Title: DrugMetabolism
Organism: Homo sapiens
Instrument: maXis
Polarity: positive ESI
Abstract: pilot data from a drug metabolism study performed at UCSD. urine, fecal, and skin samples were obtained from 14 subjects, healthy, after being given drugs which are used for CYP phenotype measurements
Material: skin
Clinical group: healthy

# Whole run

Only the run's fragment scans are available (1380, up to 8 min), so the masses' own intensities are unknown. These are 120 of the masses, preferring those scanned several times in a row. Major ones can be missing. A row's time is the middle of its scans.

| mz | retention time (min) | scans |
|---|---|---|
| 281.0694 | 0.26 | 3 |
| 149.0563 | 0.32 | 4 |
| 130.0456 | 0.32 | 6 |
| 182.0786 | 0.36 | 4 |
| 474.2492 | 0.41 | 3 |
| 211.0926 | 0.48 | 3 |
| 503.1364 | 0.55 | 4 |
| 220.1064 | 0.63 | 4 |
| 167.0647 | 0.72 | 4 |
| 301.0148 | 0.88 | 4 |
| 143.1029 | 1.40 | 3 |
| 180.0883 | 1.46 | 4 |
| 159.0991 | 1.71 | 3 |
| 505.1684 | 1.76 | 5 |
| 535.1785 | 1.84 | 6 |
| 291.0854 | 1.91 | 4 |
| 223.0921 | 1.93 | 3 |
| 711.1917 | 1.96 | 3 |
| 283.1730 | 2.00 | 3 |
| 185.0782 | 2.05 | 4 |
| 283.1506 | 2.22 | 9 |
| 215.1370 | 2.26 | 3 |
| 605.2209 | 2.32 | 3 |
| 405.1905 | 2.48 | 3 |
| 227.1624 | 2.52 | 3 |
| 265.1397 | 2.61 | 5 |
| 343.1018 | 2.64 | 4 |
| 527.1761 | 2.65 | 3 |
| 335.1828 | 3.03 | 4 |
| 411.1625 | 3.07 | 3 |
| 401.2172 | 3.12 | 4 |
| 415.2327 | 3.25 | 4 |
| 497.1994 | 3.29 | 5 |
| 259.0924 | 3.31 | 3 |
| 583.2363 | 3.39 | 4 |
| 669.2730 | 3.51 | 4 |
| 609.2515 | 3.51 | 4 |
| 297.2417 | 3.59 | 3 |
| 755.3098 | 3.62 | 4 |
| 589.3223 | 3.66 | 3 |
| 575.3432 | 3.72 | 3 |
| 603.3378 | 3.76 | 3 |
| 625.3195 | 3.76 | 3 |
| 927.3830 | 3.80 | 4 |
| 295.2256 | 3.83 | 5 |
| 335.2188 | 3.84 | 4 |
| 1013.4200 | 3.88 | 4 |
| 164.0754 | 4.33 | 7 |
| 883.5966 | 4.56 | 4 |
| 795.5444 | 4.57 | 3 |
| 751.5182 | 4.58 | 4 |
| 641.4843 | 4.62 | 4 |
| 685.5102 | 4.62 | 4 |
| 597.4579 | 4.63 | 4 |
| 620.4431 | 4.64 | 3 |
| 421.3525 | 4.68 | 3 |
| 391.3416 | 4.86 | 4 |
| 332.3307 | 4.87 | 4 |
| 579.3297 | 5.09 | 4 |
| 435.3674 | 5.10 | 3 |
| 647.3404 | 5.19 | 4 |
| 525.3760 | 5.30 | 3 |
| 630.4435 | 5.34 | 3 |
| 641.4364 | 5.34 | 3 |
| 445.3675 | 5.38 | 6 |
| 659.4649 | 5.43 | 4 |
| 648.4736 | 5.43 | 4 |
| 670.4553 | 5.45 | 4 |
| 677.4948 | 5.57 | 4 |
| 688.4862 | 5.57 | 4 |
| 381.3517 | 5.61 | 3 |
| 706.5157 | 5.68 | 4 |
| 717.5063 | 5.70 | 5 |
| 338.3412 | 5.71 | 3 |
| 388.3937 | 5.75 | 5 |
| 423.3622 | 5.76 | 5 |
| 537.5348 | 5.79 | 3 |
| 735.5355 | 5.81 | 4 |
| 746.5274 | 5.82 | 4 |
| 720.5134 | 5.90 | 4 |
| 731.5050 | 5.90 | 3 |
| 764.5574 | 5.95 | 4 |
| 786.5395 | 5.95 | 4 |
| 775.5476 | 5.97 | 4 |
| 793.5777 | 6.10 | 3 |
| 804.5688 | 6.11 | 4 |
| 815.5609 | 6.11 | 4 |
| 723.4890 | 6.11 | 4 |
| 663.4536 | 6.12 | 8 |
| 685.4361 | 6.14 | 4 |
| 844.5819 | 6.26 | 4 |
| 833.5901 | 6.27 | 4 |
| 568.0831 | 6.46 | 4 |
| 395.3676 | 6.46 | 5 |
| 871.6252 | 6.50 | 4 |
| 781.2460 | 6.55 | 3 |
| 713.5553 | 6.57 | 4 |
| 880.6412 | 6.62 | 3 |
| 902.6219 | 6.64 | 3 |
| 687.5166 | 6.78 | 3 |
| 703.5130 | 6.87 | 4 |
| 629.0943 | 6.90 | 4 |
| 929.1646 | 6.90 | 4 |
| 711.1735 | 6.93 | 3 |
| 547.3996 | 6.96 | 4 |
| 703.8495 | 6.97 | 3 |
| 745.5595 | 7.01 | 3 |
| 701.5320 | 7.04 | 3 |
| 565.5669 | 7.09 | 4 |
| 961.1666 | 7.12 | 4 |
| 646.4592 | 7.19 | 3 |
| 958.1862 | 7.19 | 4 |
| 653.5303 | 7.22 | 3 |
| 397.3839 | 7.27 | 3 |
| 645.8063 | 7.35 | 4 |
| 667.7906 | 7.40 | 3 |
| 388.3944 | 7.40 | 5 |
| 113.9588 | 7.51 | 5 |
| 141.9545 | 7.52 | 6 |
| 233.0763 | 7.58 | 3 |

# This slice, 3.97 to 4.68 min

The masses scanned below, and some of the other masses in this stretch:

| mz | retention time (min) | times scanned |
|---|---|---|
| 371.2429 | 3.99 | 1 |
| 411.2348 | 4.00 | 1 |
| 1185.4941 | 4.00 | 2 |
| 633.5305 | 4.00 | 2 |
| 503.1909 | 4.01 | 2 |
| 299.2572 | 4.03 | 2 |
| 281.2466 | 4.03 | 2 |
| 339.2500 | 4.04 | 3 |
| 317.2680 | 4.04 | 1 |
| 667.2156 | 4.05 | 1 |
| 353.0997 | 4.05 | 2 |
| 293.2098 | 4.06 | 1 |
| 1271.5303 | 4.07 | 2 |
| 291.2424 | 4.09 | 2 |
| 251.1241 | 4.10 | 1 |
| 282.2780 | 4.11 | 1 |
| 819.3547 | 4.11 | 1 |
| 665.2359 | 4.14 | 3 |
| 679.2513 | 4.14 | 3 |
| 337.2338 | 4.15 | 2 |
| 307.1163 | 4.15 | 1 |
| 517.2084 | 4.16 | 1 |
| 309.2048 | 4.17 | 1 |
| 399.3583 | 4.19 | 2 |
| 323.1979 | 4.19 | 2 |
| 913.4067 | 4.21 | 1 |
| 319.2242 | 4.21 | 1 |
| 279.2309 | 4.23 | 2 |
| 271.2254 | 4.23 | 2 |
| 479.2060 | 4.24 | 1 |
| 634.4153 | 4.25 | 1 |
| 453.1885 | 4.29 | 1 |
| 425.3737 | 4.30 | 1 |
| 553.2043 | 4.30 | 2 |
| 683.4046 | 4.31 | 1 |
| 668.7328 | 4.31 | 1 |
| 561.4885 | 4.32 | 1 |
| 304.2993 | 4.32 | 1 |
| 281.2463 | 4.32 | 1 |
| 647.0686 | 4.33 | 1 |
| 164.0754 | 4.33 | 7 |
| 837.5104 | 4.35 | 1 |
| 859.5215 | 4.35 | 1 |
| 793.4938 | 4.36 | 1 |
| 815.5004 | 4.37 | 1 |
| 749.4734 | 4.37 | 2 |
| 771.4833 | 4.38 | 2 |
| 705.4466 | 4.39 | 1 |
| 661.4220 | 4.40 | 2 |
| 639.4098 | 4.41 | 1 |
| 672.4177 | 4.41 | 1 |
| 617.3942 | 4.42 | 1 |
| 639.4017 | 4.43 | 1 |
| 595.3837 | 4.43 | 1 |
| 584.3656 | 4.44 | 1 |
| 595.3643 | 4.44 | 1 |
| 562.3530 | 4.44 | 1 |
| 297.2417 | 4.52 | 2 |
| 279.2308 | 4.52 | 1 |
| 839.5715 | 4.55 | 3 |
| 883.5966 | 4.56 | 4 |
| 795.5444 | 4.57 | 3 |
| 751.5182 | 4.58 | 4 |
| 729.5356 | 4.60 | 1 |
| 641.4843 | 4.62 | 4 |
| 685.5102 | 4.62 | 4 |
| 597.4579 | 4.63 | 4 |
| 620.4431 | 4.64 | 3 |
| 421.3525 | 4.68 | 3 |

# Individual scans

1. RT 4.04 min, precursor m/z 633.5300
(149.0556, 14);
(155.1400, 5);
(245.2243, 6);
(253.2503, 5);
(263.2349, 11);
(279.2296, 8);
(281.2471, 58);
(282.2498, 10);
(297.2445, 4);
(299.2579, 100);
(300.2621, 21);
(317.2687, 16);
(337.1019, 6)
Composition C36H73O8+; not identified further. Confidence 1.00. Likely class: Fatty Acyls.
Assigned peaks: 317.2687 C18H37O4+; 299.2579 C18H35O3+; 281.2471 C18H33O2+; 279.2296 C18H31O2+; 263.2349 C18H31O+; 253.2503 C17H33O+; 245.2243 C18H29+

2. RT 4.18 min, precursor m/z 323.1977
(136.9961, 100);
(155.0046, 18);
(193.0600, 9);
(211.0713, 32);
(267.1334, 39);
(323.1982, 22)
Neutral losses: C4H8 to 267.1334. Tentative formulas, best first: C17H27N2O4+ 0.12. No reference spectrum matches.

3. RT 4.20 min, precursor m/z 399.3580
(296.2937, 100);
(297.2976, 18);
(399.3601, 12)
Likely pendecamaine, CCCCCCCCCCCCCCCC(=O)NCCC[N+](C)(C)CC(=O)[O-] or a close isomer (C23H46N2O3, [M+H]+). Confidence 0.80. Likely class: Carboxylic acids and derivatives.
Assigned peaks: 399.3601 precursor; 296.2937 C19H38NO+

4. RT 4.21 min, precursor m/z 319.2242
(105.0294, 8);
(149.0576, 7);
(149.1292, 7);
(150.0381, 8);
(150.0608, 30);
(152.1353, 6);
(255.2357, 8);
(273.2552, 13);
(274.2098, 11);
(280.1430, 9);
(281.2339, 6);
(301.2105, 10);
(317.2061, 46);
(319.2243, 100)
Ion formula probably C18H32NaO3+. Another ion of the same compound would help confirm this.

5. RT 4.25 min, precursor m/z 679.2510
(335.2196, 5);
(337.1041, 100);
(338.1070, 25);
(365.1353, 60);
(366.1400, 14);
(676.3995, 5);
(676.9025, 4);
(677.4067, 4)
Ion formula probably C38H40NaO10+. Another ion of the same compound would help confirm this. Confidence 0.53.

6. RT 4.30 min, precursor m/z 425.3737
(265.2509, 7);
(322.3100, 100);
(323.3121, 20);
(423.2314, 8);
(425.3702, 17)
Tentatively CCCCCCCCC=CCCCCCCCC(=O)NCCC[N+](C)(C)CC(=O)[O-] or a related isomer (C25H48N2O3, [M+H]+). Confidence 0.67.
Assigned peaks: 425.3702 precursor; 322.3100 C21H40NO+; 265.2509 C18H33O+

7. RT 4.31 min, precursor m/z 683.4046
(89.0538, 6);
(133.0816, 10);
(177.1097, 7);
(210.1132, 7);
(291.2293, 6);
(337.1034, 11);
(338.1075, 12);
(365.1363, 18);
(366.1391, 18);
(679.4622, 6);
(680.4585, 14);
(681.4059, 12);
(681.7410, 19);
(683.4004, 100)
Ion formula probably C31H64NaO12S+. This spectrum alone may not be enough to confirm it.

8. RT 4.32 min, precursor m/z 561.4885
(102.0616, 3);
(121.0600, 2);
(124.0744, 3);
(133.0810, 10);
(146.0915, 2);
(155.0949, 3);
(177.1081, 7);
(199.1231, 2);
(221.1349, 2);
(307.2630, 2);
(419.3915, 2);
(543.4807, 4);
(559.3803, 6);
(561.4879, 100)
Ion formula probably C36H65O4+. This spectrum alone may not be enough to confirm it.

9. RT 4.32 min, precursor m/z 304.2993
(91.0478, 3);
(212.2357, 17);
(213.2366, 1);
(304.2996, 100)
Benzododecinium, CCCCCCCCCCCC[N+](C)(C)Cc1ccccc1 or a close isomer (C21H38N, [M]+). Confidence 0.94. Likely class: Benzene and substituted derivatives.
Assigned peaks: 304.2996 precursor; 212.2357 C14H30N+ loss of C7H8

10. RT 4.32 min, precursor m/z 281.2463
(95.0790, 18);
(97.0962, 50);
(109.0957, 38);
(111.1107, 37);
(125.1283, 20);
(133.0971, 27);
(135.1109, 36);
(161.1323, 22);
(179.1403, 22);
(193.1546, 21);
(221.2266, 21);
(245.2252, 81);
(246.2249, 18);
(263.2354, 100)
Composition C18H33O2+; not identified further. A better scan would help confirm this. Much of the strong signal is not assigned to this ion.

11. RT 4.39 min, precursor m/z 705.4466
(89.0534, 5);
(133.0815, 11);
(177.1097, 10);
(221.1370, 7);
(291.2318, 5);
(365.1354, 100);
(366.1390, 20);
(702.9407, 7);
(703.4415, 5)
Ion formula probably C36H65O13+. Confidence 0.54.
Assigned peaks: 365.1354 C22H21O5+; 291.2318 C19H31O2+; 221.1370 C10H21O5+; 177.1097 C8H17O4+
Chance of each structure for C36H64O13 [M+H]+: CC(C)(C)CC(C)(C)c1ccc(OCCOCCOCCOCCOCCOCCOCCOCCOCCOCCOCC(=O)O)cc1, p=0.10; CCCCCCCCCc1ccc(OCCOCCOCCOCCOCCOCCOCCOCCOCCOCCOC(=O)O)cc1 (in silico), p=0.08; none of these, p=0.82

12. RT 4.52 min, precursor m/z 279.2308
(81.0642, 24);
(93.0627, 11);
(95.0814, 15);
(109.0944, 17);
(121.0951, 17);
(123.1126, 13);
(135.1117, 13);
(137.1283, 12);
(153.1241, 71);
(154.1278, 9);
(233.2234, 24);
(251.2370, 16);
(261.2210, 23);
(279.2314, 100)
Composition C18H31O2+; not identified further. Much of the strong signal is not assigned to this ion.

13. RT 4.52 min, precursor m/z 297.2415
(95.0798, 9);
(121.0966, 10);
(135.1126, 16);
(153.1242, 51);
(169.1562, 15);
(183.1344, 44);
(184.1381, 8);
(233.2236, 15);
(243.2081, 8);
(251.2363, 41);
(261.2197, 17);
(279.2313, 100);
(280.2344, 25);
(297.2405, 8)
Ion C18H33O3+, likely [M+H]+ of C18H32O3; structure open. Confidence 0.86.
Assigned peaks: 297.2405 precursor; 279.2313 C18H31O2+ loss of H2O; 261.2197 C18H29O+ loss of 2 H2O; 251.2363 C17H31O+ loss of CH2O2; 243.2081 C18H27+ loss of 3 H2O; 233.2236 C17H29+ loss of CH2O2 + H2O; 169.1562 C11H21O+

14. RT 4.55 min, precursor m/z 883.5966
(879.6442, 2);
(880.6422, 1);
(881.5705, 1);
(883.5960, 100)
Ion formula probably C44H84N4NaO12+. Another ion of the same compound would help confirm this.

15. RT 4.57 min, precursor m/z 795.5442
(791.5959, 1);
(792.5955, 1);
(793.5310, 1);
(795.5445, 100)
Ion formula probably C39H80NaO14+. Another ion of the same compound would help confirm this.

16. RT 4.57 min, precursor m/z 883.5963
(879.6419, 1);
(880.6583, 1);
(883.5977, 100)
Ion formula probably C44H84N4NaO12+. Another ion of the same compound would help confirm this.

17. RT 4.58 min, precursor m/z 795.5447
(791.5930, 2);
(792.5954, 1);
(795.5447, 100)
Ion formula probably C39H80NaO14+. Another ion of the same compound would help confirm this.

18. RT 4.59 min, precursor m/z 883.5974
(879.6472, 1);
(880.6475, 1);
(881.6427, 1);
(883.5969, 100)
Ion formula probably C44H84N4NaO12+. Another ion of the same compound would help confirm this.

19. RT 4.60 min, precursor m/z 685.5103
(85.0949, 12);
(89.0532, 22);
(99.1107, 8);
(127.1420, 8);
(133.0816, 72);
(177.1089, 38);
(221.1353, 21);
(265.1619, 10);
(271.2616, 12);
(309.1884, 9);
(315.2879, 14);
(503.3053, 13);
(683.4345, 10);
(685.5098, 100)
Ion formula probably C35H73O12+. A better scan would help confirm this.

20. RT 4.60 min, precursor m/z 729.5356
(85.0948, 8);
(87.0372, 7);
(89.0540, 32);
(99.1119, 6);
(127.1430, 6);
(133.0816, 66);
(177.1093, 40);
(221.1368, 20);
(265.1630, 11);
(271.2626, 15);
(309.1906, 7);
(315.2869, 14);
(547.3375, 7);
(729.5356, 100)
Ion formula probably C37H77O13+. A better scan would help confirm this.

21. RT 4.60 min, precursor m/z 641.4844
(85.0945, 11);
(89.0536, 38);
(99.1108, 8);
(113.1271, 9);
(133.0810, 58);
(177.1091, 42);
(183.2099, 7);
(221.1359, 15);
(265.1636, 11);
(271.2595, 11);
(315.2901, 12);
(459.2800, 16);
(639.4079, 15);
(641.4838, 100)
Ion formula probably C33H69O11+. A better scan would help confirm this.

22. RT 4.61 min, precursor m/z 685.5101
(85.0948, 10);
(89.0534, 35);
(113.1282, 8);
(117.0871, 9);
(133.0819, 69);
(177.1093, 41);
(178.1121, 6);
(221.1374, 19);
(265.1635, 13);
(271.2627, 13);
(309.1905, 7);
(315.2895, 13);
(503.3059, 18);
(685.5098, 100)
Ion formula probably C35H73O12+. A better scan would help confirm this.

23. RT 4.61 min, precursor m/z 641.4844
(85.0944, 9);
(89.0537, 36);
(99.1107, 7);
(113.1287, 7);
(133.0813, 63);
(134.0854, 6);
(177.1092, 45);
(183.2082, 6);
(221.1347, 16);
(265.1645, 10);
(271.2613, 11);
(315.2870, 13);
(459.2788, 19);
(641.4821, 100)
Ion formula probably C33H69O11+. A better scan would help confirm this. Much of the strong signal is not assigned to this ion.

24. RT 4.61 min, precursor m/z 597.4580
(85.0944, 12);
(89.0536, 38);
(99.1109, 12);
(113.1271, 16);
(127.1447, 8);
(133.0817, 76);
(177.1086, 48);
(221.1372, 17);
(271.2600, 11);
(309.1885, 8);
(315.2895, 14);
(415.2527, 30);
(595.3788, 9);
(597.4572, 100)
Ion C31H65O10+, likely [M+H]+ of C31H64O10; structure open. Much of the strong signal is not assigned to this ion.

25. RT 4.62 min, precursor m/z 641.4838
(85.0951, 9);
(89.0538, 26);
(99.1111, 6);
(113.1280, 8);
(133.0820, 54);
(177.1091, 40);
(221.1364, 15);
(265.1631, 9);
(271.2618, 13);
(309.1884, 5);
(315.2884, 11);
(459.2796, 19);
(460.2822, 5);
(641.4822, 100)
Ion formula probably C33H69O11+. A better scan would help confirm this.

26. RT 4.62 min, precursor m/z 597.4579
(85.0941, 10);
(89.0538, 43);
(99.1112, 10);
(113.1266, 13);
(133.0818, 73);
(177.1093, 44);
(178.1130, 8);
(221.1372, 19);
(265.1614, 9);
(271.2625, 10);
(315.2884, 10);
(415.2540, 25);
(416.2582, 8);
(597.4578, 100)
Ion C31H65O10+, likely [M+H]+ of C31H64O10; structure open. Much of the strong signal is not assigned to this ion.

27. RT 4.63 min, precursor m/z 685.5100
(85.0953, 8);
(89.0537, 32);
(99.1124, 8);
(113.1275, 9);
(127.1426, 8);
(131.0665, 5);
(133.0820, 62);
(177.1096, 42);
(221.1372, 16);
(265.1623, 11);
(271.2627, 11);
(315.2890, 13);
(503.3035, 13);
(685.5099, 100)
Ion formula probably C35H73O12+. A better scan would help confirm this.

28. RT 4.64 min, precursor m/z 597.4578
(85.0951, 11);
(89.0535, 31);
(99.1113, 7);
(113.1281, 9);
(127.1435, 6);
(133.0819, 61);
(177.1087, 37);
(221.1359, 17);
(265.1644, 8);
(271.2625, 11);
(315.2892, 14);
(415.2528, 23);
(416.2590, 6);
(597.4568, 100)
Ion C31H65O10+, likely [M+H]+ of C31H64O10; structure open.

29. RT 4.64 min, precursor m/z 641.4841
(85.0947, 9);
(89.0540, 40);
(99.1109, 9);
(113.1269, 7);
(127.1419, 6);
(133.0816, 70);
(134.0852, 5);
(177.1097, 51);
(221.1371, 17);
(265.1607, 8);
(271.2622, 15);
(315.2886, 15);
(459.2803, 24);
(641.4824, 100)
Ion formula probably C33H69O11+. A better scan would help confirm this. Confidence 0.72.
Assigned peaks: 641.4824 precursor; 459.2803 C20H43O11+; 315.2886 C19H39O3+; 271.2622 C17H35O2+; 265.1607 C12H25O6+; 221.1371 C10H21O5+; 177.1097 C8H17O4+

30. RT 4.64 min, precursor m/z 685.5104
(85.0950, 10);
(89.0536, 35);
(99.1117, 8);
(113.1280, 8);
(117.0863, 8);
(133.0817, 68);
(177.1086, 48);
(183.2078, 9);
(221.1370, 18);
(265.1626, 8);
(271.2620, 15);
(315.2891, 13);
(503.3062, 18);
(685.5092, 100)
Ion formula probably C35H73O12+.

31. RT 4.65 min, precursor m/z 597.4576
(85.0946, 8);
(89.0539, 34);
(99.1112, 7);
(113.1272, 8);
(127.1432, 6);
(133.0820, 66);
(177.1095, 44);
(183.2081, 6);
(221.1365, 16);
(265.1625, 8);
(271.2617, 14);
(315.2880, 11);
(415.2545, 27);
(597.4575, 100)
Ion C31H65O10+, likely [M+H]+ of C31H64O10; structure open.

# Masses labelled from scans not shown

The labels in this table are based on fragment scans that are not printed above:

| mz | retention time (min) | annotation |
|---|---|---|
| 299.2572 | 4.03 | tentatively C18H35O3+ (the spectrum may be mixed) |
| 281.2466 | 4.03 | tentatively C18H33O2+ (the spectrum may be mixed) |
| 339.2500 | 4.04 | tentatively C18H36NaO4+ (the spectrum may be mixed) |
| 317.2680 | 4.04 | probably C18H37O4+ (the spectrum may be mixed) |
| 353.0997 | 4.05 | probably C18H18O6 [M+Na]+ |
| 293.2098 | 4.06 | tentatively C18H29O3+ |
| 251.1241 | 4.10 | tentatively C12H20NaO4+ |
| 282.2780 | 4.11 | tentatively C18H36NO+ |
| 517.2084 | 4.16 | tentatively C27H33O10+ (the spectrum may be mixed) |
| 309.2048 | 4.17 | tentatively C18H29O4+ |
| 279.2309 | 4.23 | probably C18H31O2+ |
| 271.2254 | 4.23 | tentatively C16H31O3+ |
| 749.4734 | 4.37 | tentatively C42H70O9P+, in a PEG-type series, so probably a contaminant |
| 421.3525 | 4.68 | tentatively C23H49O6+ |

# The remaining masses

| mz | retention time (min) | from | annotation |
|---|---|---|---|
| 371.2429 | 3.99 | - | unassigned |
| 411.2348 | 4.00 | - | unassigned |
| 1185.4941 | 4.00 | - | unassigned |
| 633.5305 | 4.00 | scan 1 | C36H73O8+ |
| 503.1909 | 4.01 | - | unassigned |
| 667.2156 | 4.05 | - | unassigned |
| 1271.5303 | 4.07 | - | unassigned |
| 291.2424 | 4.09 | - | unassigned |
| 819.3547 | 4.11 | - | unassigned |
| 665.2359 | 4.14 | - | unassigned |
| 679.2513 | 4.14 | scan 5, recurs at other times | tentatively C38H40NaO10+ (perhaps background, or a peak's tail) |
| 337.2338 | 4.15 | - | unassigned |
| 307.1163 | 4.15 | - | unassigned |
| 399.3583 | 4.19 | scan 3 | likely pendecamaine or an isomer, C23H46N2O3 [M+H]+, usually a lab contaminant |
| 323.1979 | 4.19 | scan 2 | unassigned |
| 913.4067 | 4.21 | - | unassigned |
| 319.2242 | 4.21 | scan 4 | tentatively C18H32NaO3+ |
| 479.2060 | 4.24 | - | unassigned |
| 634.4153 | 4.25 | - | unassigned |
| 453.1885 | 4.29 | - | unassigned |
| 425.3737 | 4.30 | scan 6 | tentatively CCCCCCCCC=CCCCCCCCC(=O)NCCC[N+](C)(C)CC(=O)[O-] or an isomer, C25H48N2O3 [M+H]+, usually a lab contaminant |
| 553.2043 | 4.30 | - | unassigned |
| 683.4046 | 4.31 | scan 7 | tentatively C31H64NaO12S+ |
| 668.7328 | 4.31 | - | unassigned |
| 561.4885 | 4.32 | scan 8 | tentatively C36H65O4+ |
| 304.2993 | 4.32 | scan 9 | Benzododecinium or an isomer, C21H38N [M]+, usually a lab contaminant |
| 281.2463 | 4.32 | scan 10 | probably C18H33O2+ (the spectrum may be mixed) |
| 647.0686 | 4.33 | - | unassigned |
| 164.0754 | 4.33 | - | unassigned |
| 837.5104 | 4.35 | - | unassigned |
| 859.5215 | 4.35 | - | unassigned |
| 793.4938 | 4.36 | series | likely a PEG-type polymer or detergent, one of a series with steps of C2H4O |
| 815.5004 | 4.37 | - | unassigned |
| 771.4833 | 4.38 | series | likely a PEG-type polymer or detergent, one of a series with steps of C2H4O |
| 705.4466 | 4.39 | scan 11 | tentatively C36H65O13+, in a PEG-type series, so probably a contaminant |
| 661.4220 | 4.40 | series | likely a PEG-type polymer or detergent, one of a series with steps of C2H4O |
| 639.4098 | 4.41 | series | likely a PEG-type polymer or detergent, one of a series with steps of C2H4O |
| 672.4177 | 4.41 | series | likely a PEG-type polymer or detergent, one of a series with steps of C2H4O |
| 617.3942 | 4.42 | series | likely a PEG-type polymer or detergent, one of a series with steps of C2H4O |
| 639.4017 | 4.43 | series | likely a PEG-type polymer or detergent, one of a series with steps of C2H4O |
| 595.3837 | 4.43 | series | likely a PEG-type polymer or detergent, one of a series with steps of C2H4O |
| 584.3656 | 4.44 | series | likely a PEG-type polymer or detergent, one of a series with steps of C2H4O |
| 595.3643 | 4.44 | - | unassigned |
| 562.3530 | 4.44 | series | likely a PEG-type polymer or detergent, one of a series with steps of C2H4O |
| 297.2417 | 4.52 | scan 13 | probably C18H32O3 [M+H]+ |
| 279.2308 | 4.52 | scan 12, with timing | probably [M+H-H2O]+ of the molecule that gives 297.2417 (C18H32O3) |
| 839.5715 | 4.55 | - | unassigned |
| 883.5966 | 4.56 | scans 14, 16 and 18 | tentatively C44H84N4NaO12+ |
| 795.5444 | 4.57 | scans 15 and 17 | tentatively C39H80NaO14+ |
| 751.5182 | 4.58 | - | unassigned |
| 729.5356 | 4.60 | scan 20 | tentatively C37H77O13+ |
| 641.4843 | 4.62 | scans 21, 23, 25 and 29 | tentatively C33H69O11+ |
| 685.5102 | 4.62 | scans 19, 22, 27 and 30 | tentatively C35H73O12+ |
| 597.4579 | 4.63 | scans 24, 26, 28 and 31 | probably C31H64O10 [M+H]+ (the spectrum may be mixed) |
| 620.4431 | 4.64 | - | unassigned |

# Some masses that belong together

- At 4.52 min, 2 masses probably come from one molecule, C18H32O3: 297.2417 [M+H]+ and 279.2308 [M+H-H2O]+.